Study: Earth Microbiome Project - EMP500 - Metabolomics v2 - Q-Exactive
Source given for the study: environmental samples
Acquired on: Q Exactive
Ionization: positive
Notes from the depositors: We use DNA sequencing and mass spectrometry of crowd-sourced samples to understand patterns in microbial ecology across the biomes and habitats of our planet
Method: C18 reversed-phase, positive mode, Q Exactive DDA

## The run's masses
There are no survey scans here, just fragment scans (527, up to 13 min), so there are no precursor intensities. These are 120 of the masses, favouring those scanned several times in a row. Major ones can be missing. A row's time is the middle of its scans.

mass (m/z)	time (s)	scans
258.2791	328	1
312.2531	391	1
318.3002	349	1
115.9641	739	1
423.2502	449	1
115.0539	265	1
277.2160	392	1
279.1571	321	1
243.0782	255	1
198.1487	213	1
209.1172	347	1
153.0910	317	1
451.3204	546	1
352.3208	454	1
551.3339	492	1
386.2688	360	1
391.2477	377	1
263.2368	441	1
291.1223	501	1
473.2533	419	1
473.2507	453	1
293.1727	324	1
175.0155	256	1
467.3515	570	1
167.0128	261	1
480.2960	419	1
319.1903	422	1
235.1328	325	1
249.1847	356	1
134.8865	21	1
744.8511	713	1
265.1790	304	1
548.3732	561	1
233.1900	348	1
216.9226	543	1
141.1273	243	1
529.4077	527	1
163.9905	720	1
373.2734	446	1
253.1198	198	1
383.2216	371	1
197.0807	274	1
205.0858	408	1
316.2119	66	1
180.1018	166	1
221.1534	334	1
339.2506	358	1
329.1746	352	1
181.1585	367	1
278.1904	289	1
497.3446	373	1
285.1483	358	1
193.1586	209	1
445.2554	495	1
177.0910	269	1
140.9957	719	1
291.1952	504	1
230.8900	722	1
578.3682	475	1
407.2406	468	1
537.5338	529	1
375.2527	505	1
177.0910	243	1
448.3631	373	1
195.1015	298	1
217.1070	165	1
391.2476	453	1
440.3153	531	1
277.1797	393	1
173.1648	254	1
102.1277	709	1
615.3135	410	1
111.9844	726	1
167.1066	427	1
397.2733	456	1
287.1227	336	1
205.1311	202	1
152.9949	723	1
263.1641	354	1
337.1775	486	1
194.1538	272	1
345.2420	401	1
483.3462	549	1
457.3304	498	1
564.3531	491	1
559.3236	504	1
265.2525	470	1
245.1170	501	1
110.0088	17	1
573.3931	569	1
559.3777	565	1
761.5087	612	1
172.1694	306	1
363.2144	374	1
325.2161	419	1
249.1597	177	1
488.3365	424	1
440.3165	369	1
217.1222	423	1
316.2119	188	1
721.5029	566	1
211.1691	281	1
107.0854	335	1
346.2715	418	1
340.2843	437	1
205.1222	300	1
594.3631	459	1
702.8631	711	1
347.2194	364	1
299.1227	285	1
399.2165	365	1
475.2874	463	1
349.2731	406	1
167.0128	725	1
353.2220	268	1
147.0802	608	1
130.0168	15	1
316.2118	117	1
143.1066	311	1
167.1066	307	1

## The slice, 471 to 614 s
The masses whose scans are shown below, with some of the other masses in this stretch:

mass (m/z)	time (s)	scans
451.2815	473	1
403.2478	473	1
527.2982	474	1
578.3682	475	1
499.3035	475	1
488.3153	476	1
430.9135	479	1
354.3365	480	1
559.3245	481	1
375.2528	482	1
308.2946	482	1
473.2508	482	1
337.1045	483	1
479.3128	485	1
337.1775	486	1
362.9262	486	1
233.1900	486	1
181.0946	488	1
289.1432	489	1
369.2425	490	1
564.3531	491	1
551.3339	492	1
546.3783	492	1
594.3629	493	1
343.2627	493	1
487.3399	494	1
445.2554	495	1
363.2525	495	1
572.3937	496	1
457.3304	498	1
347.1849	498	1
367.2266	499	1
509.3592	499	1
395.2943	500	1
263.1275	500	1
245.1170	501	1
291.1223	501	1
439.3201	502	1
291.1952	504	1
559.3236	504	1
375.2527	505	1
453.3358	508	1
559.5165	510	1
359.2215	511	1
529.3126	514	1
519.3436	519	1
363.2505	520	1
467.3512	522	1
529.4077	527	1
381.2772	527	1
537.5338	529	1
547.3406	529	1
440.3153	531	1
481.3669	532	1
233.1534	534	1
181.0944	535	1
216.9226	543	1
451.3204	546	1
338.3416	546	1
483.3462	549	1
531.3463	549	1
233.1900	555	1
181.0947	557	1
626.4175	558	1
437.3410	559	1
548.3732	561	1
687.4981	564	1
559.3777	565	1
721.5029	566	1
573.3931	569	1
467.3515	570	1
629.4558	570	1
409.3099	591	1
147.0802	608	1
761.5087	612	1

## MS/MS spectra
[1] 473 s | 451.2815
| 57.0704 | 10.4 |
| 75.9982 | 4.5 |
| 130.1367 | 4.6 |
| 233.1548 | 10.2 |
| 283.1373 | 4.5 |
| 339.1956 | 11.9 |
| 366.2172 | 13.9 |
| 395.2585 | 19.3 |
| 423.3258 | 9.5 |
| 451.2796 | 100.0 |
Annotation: Ion formula probably C22H44O7P+. This ion alone may not settle the call.

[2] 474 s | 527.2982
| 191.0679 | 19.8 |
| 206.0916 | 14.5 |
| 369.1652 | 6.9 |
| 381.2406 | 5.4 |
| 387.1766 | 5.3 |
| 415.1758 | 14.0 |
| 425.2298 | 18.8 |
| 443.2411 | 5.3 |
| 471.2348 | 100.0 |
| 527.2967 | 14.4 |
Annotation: C29H44NaO7+; most likely C29H44O7 as [M+Na]+. No structure assigned.
Peaks: 191.0679: C9H12NaO3+; 381.2406: C23H34NaO3+; 387.1766: C20H28NaO6+; 425.2298: C24H34NaO5+; 443.2411: C24H36NaO6+; 471.2348: C25H36NaO7+; 527.2967: C29H44NaO7+ (precursor)

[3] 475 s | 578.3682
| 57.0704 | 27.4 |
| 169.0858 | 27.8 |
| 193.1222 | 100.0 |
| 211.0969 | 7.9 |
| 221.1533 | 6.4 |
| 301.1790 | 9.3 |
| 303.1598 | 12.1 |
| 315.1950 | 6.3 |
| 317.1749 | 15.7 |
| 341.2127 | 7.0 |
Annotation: C32H52NO8+; most likely C32H48O8 as [M+NH4]+. No structure assigned.
Peaks: 57.0704: C4H9+; 169.0858: C9H13O3+; 193.1222: C12H17O2+; 211.0969: C11H15O4+; 221.1533: C14H21O2+; 301.1790: C19H25O3+; 303.1598: C18H23O4+; 315.1950: C20H27O3+; 317.1749: C19H25O4+

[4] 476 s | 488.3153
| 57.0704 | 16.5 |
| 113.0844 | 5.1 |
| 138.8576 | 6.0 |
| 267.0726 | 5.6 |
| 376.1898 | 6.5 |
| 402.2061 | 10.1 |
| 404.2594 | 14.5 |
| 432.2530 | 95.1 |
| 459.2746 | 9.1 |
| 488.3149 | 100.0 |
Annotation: Ion formula probably C32H42NO3+.
Peaks: 57.0704: C4H9+; 376.1898: C24H26NO3+; 402.2061: C26H28NO3+; 432.2530: C28H34NO3+; 488.3149: C32H42NO3+ (precursor)

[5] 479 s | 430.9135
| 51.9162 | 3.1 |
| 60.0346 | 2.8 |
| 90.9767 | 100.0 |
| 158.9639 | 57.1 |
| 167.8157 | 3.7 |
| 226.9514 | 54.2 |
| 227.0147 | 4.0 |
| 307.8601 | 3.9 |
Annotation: Reads as salt cluster ion.

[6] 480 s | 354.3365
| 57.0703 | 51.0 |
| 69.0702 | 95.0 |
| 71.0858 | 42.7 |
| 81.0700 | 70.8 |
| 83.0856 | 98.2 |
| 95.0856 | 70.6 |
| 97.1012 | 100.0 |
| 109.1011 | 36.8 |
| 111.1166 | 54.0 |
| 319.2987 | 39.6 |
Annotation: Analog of FA 22:1 amide; mass difference +15.9949, +O. 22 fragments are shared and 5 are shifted. Ion C22H44NO2+, neutral C22H43NO2. Treat the relationship as a lead only.
Peaks: 57.0703: C4H9+; 69.0702: C5H9+; 71.0858: C5H11+; 81.0700: C6H9+; 83.0856: C6H11+; 95.0856: C7H11+; 97.1012: C7H13+; 109.1011: C8H13+; 111.1166: C8H15+; 319.2987: C22H39O+

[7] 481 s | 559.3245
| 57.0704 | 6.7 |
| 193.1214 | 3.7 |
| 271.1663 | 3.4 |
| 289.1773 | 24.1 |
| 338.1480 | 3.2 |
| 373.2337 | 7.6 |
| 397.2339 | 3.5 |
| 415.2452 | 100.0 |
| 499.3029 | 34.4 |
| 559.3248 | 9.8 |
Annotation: C30H48NaO8+; most likely C30H48O8 as [M+Na]+. No structure assigned.
Peaks: 57.0704: C4H9+; 289.1773: C16H26NaO3+; 373.2337: C21H34NaO4+; 415.2452: C23H36NaO5+; 499.3029: C28H44NaO6+; 559.3248: C30H48NaO8+ (precursor)

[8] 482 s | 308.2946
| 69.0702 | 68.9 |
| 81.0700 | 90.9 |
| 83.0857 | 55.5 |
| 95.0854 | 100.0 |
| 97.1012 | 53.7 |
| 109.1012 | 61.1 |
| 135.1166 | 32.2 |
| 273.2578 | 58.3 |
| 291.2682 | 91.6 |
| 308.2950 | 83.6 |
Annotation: C20H38NO+; most likely C20H37NO as [M+H]+. No structure assigned.
Peaks: 69.0702: C5H9+; 81.0700: C6H9+; 83.0857: C6H11+; 95.0854: C7H11+; 97.1012: C7H13+; 109.1012: C8H13+; 135.1166: C10H15+; 273.2578: C20H33+; 291.2682: C20H35O+; 308.2950: C20H38NO+ (precursor)

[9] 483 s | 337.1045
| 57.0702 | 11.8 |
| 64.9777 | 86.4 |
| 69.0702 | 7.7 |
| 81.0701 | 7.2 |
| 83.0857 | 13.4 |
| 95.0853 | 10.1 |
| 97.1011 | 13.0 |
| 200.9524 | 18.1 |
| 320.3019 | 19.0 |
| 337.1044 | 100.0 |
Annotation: Ion formula probably C18H18NaO5+. This scan alone may not settle the call.

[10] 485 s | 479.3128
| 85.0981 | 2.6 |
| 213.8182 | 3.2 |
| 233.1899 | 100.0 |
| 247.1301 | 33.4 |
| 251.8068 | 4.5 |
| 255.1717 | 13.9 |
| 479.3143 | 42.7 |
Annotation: Ion formula probably C29H44NaO4+. This ion alone may not settle the call.
Peaks: 233.1899: C16H25O+; 247.1301: C13H20NaO3+; 255.1717: C16H24NaO+; 479.3143: C29H44NaO4+ (precursor)

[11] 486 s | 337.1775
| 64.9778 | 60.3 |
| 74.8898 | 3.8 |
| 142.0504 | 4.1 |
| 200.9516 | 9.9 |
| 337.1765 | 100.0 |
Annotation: The ion is C20H26NaO3+. This ion alone may not settle the call.

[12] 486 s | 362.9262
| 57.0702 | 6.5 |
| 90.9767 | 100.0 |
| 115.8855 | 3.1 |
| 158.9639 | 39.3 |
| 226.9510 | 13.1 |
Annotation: Reads as salt cluster ion.

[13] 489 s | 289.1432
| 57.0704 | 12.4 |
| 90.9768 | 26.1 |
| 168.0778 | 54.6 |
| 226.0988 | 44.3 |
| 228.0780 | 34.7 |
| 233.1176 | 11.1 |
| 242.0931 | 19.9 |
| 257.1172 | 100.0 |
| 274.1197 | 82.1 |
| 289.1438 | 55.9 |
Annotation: The ion is C17H21O4+.
Peaks: 57.0704: C4H9+; 168.0778: C9H12O3+•; 226.0988: C15H14O2+•; 228.0780: C14H12O3+•; 233.1176: C14H17O3+; 242.0931: C15H14O3+•; 257.1172: C16H17O3+; 274.1197: C16H18O4+•; 289.1438: C17H21O4+ (precursor)

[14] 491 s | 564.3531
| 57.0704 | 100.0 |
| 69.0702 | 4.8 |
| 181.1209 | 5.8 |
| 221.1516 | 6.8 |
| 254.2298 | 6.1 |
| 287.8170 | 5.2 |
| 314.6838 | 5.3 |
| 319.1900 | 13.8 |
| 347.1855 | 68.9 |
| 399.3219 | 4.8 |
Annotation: The ion is C31H50NO8+.
Peaks: 57.0704: C4H9+; 69.0702: C5H9+; 319.1900: C19H27O4+; 347.1855: C20H27O5+

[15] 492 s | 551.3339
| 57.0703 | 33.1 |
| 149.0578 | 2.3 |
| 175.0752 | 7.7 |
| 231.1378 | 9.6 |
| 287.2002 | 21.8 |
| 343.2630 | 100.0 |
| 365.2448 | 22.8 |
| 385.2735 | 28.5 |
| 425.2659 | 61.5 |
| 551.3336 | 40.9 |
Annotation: C32H48NaO6+; most likely C32H48O6 as [M+Na]+. No structure assigned.
Peaks: 57.0703: C4H9+; 175.0752: C11H11O2+; 231.1378: C15H19O2+; 287.2002: C19H27O2+; 343.2630: C23H35O2+; 365.2448: C23H34NaO2+; 385.2735: C25H37O3+; 425.2659: C25H38NaO4+; 551.3336: C32H48NaO6+ (precursor)

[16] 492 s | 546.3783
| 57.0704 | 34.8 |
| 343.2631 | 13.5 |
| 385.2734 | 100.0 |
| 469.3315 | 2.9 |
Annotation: Appears at about the same time as scan 15, and the two masses fit one molecule, C32H48O6, as [M+Na]+ there and [M+NH4]+ here. The ion is then C32H52NO6+.
Peaks: 57.0704: C4H9+; 343.2631: C23H35O2+; 385.2734: C25H37O3+

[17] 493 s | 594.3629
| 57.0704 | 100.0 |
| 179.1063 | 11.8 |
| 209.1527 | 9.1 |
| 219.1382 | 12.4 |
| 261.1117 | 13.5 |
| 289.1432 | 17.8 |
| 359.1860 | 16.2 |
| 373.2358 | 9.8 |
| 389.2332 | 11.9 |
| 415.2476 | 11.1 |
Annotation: C32H52NO9+; most likely C32H48O9 as [M+NH4]+. No structure assigned.
Peaks: 57.0704: C4H9+; 179.1063: C11H15O2+; 209.1527: C13H21O2+; 219.1382: C14H19O2+; 261.1117: C15H17O4+; 289.1432: C17H21O4+; 359.1860: C21H27O5+; 415.2476: C25H35O5+

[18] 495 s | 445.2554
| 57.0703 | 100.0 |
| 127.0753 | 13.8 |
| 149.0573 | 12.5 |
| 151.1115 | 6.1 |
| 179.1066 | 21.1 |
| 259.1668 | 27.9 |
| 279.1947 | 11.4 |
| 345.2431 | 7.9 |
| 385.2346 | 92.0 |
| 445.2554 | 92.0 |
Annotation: C24H38NaO6+; most likely C24H38O6 as [M+Na]+. No structure assigned.
Peaks: 57.0703: C4H9+; 127.0753: C7H11O2+; 149.0573: C7H10NaO2+; 151.1115: C10H15O+; 179.1066: C11H15O2+; 259.1668: C15H24NaO2+; 279.1947: C17H27O3+; 345.2431: C22H33O3+; 385.2346: C22H34NaO4+; 445.2554: C24H38NaO6+ (precursor)

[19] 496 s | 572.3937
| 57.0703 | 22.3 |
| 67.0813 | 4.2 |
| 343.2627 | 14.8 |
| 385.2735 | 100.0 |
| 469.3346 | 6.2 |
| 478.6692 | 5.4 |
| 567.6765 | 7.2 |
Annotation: Ion formula probably C32H55NNaO6+. This ion alone may not settle the call.
Peaks: 57.0703: C4H9+; 343.2627: C23H35O2+; 385.2735: C25H37O3+

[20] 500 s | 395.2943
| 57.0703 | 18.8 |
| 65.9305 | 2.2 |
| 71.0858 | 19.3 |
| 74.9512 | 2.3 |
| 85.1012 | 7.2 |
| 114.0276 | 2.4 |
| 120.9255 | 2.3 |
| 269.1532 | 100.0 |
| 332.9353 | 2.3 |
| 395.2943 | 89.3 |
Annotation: The ion is C27H39O2+. This scan alone may not settle the call.
Peaks: 57.0703: C4H9+; 71.0858: C5H11+; 85.1012: C6H13+; 269.1532: C18H21O2+; 395.2943: C27H39O2+ (precursor)

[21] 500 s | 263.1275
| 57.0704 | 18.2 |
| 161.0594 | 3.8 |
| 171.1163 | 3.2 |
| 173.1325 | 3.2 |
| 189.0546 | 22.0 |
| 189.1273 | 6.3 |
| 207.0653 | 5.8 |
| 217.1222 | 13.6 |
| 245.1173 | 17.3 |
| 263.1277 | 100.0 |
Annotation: C15H19O4+; most likely C15H18O4 as [M+H]+. No structure assigned.
Peaks: 57.0704: C4H9+; 161.0594: C10H9O2+; 171.1163: C13H15+; 173.1325: C13H17+; 189.0546: C11H9O3+; 189.1273: C13H17O+; 207.0653: C11H11O4+; 217.1222: C14H17O2+; 245.1173: C15H17O3+; 263.1277: C15H19O4+ (precursor)

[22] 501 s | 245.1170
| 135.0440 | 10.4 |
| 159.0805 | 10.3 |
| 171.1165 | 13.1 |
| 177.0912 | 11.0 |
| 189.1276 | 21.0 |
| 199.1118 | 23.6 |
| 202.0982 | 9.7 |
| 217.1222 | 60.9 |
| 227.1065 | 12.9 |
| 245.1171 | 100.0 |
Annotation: Appears at about the same time as scan 21, and the two masses fit one molecule, C15H18O4, as [M+H]+ there and [M+H-H2O]+ here. That would make the ion C15H17O3+.
Peaks: 135.0440: C8H7O2+; 159.0805: C11H11O+; 171.1165: C13H15+; 177.0912: C11H13O2+; 189.1276: C13H17O+; 199.1118: C14H15O+; 202.0982: C13H14O2+•; 217.1222: C14H17O2+; 227.1065: C15H15O2+; 245.1171: C15H17O3+ (precursor)

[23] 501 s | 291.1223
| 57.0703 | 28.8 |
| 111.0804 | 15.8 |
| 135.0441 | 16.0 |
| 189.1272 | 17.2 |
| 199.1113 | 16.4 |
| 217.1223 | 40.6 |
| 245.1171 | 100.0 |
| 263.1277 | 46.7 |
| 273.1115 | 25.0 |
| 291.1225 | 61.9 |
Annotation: Level 3: related to the [M+H]+ ion of 8,9-epoxy-14-oxo-germacra-1,10E,4,5Z,7,11-trienolide, C=C1C(=O)OC2C=C(C)CCC=C(C=O)C3OC3C12, with +CH2O (+30.0106 Da). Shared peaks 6, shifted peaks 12. Likely C16H18O5, observed as [M+H]+. The formula is firmer than the structure.
Peaks: 111.0804: C7H11O+; 189.1272: C13H17O+; 199.1113: C14H15O+; 217.1223: C14H17O2+; 245.1171: C15H17O3+; 263.1277: C15H19O4+; 273.1115: C16H17O4+; 291.1225: C16H19O5+ (precursor)

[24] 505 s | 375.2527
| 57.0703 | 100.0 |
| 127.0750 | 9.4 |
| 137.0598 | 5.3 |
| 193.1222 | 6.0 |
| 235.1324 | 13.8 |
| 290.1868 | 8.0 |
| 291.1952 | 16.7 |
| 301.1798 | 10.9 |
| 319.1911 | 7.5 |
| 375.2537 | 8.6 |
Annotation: C23H35O4+; most likely C23H34O4 as [M+H]+. No structure assigned.
Peaks: 57.0703: C4H9+; 127.0750: C7H11O2+; 137.0598: C8H9O2+; 193.1222: C12H17O2+; 235.1324: C14H19O3+; 291.1952: C18H27O3+; 301.1798: C19H25O3+; 319.1911: C19H27O4+; 375.2537: C23H35O4+ (precursor)

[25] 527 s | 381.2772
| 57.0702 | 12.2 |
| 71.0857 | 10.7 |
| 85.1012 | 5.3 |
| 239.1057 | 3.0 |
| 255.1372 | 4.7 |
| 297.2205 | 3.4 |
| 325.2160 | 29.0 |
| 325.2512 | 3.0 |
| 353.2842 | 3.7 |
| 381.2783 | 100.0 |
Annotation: Low-mass fragments fit 85.1012 C6H13+, 71.0857 C5H11+, 57.0702 C4H9+. No formula scored well. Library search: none.

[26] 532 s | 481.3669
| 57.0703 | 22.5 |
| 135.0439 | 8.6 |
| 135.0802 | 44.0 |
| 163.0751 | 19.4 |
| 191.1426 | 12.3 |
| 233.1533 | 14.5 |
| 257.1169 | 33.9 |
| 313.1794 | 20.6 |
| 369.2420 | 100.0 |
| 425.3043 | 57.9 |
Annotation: Ion formula probably C32H49O3+.
Peaks: 57.0703: C4H9+; 135.0439: C8H7O2+; 135.0802: C9H11O+; 163.0751: C10H11O2+; 191.1426: C13H19O+; 233.1533: C15H21O2+; 257.1169: C16H17O3+; 313.1794: C20H25O3+; 369.2420: C24H33O3+; 425.3043: C28H41O3+

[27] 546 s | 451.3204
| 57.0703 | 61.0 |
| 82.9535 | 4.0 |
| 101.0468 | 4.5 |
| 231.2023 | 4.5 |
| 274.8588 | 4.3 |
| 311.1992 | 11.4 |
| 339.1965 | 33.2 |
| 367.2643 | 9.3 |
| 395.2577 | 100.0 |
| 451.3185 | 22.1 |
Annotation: The ion is C30H43O3+.
Peaks: 57.0703: C4H9+; 395.2577: C26H35O3+; 451.3185: C30H43O3+ (precursor)

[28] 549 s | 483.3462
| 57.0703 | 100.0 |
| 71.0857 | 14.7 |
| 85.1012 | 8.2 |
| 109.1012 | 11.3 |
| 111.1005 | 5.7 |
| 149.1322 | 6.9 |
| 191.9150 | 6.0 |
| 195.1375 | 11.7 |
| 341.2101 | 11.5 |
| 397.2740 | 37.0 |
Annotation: The ion is C31H47O4+.
Peaks: 57.0703: C4H9+; 71.0857: C5H11+; 85.1012: C6H13+; 109.1012: C8H13+; 149.1322: C11H17+; 195.1375: C12H19O2+; 341.2101: C22H29O3+; 397.2740: C26H37O3+

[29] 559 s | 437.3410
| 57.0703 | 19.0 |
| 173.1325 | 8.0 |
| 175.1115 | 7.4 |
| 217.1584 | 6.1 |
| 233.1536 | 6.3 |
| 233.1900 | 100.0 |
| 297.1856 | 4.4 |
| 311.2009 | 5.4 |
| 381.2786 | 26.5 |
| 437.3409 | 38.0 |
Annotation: The ion is C30H45O2+.
Peaks: 57.0703: C4H9+; 173.1325: C13H17+; 175.1115: C12H15O+; 217.1584: C15H21O+; 233.1536: C15H21O2+; 233.1900: C16H25O+; 297.1856: C20H25O2+; 311.2009: C21H27O2+; 381.2786: C26H37O2+; 437.3409: C30H45O2+ (precursor)

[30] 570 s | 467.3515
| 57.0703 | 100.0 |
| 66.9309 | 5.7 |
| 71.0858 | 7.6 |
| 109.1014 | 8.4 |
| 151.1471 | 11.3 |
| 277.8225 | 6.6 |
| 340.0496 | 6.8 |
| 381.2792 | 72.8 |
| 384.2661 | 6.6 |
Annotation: Ion formula probably C31H47O3+.
Peaks: 57.0703: C4H9+; 71.0858: C5H11+; 109.1014: C8H13+; 151.1471: C11H19+; 381.2792: C26H37O2+

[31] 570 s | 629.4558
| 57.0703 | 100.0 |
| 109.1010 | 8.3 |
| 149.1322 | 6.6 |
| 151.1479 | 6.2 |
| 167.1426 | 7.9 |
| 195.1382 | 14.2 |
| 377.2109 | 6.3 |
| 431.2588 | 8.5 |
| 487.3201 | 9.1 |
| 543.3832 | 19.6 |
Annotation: Low-mass fragments fit 167.1426 C11H19O+, 151.1479 C11H19+, 149.1322 C11H17+, 109.1010 C8H13+. No formula scored well. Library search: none.

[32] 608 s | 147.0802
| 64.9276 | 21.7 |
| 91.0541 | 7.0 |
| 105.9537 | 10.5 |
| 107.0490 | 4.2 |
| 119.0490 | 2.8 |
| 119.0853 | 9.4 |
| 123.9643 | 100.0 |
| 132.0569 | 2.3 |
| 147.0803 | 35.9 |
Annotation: Ion formula probably C10H11O+. Some main peaks are unassigned, so the spectrum may be mixed.

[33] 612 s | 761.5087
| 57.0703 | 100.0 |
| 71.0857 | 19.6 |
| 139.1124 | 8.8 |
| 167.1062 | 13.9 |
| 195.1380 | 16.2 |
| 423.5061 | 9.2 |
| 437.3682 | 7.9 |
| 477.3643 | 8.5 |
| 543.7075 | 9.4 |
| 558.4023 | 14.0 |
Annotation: Low-mass fragments fit 71.0857 C5H11+. No formula scored well. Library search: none.

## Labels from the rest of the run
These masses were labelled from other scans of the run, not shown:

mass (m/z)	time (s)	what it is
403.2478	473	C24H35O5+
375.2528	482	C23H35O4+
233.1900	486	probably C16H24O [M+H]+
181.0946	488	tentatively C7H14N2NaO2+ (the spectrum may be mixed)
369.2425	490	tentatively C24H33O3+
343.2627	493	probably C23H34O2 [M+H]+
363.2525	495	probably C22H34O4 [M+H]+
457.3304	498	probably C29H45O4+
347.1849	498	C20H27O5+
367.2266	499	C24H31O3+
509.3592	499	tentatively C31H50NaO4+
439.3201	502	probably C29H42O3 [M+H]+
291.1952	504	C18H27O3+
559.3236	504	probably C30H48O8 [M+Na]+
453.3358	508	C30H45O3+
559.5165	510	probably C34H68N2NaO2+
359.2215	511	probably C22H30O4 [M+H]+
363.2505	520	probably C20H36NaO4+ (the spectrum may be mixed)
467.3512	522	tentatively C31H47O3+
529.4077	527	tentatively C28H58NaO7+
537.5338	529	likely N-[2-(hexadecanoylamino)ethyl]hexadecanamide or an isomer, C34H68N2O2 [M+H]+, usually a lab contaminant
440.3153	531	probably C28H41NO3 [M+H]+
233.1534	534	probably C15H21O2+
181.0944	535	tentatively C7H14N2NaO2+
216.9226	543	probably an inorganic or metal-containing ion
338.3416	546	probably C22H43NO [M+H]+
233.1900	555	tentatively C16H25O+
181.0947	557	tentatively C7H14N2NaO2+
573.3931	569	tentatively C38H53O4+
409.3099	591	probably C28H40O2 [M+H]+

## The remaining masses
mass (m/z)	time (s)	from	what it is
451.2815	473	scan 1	tentatively C22H44O7P+
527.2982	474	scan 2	probably C29H44O7 [M+Na]+
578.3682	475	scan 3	probably C32H48O8 [M+NH4]+
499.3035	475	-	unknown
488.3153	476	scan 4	tentatively C32H42NO3+
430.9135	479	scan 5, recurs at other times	probably a salt cluster ion (perhaps background, or a peak's tail)
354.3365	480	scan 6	C22H44NO2+
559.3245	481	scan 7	probably C30H48O8 [M+Na]+
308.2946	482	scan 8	probably C20H37NO [M+H]+
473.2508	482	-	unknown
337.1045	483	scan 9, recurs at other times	tentatively C18H18NaO5+ (perhaps background, or a peak's tail)
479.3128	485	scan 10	tentatively C29H44NaO4+
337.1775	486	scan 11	probably C20H26NaO3+
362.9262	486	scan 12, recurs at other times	probably a salt cluster ion (perhaps background, or a peak's tail)
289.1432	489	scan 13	C17H21O4+
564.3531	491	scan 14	C31H50NO8+
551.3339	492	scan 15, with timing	probably [M+Na]+ of the molecule that gives 546.3783 (C32H48O6)
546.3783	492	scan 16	probably C32H48O6 [M+NH4]+
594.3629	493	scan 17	probably C32H48O9 [M+NH4]+
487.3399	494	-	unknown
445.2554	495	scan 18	probably C24H38O6 [M+Na]+
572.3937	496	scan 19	tentatively C32H55NNaO6+
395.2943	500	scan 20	probably C27H39O2+
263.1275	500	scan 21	probably C15H18O4 [M+H]+
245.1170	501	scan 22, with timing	probably [M+H-H2O]+ of the molecule that gives 263.1275 (C15H18O4)
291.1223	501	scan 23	probably C16H18O5 [M+H]+
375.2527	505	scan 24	probably C23H34O4 [M+H]+
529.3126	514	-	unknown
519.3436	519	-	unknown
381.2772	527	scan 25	unknown
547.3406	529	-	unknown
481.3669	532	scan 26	tentatively C32H49O3+
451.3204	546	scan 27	C30H43O3+
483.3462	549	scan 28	C31H47O4+
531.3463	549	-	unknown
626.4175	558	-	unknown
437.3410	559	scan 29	C30H45O2+
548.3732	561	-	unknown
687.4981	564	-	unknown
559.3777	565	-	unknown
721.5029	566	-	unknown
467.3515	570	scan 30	tentatively C31H47O3+
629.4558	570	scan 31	unknown
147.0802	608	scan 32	tentatively C10H11O+ (the spectrum may be mixed)
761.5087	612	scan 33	unknown

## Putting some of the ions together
- At 492 s, 2 masses probably come from one molecule, C32H48O6: 546.3783 [M+NH4]+ and 551.3339 [M+Na]+.
- At 500 s, 2 masses probably come from one molecule, C15H18O4: 263.1275 [M+H]+ and 245.1170 [M+H-H2O]+.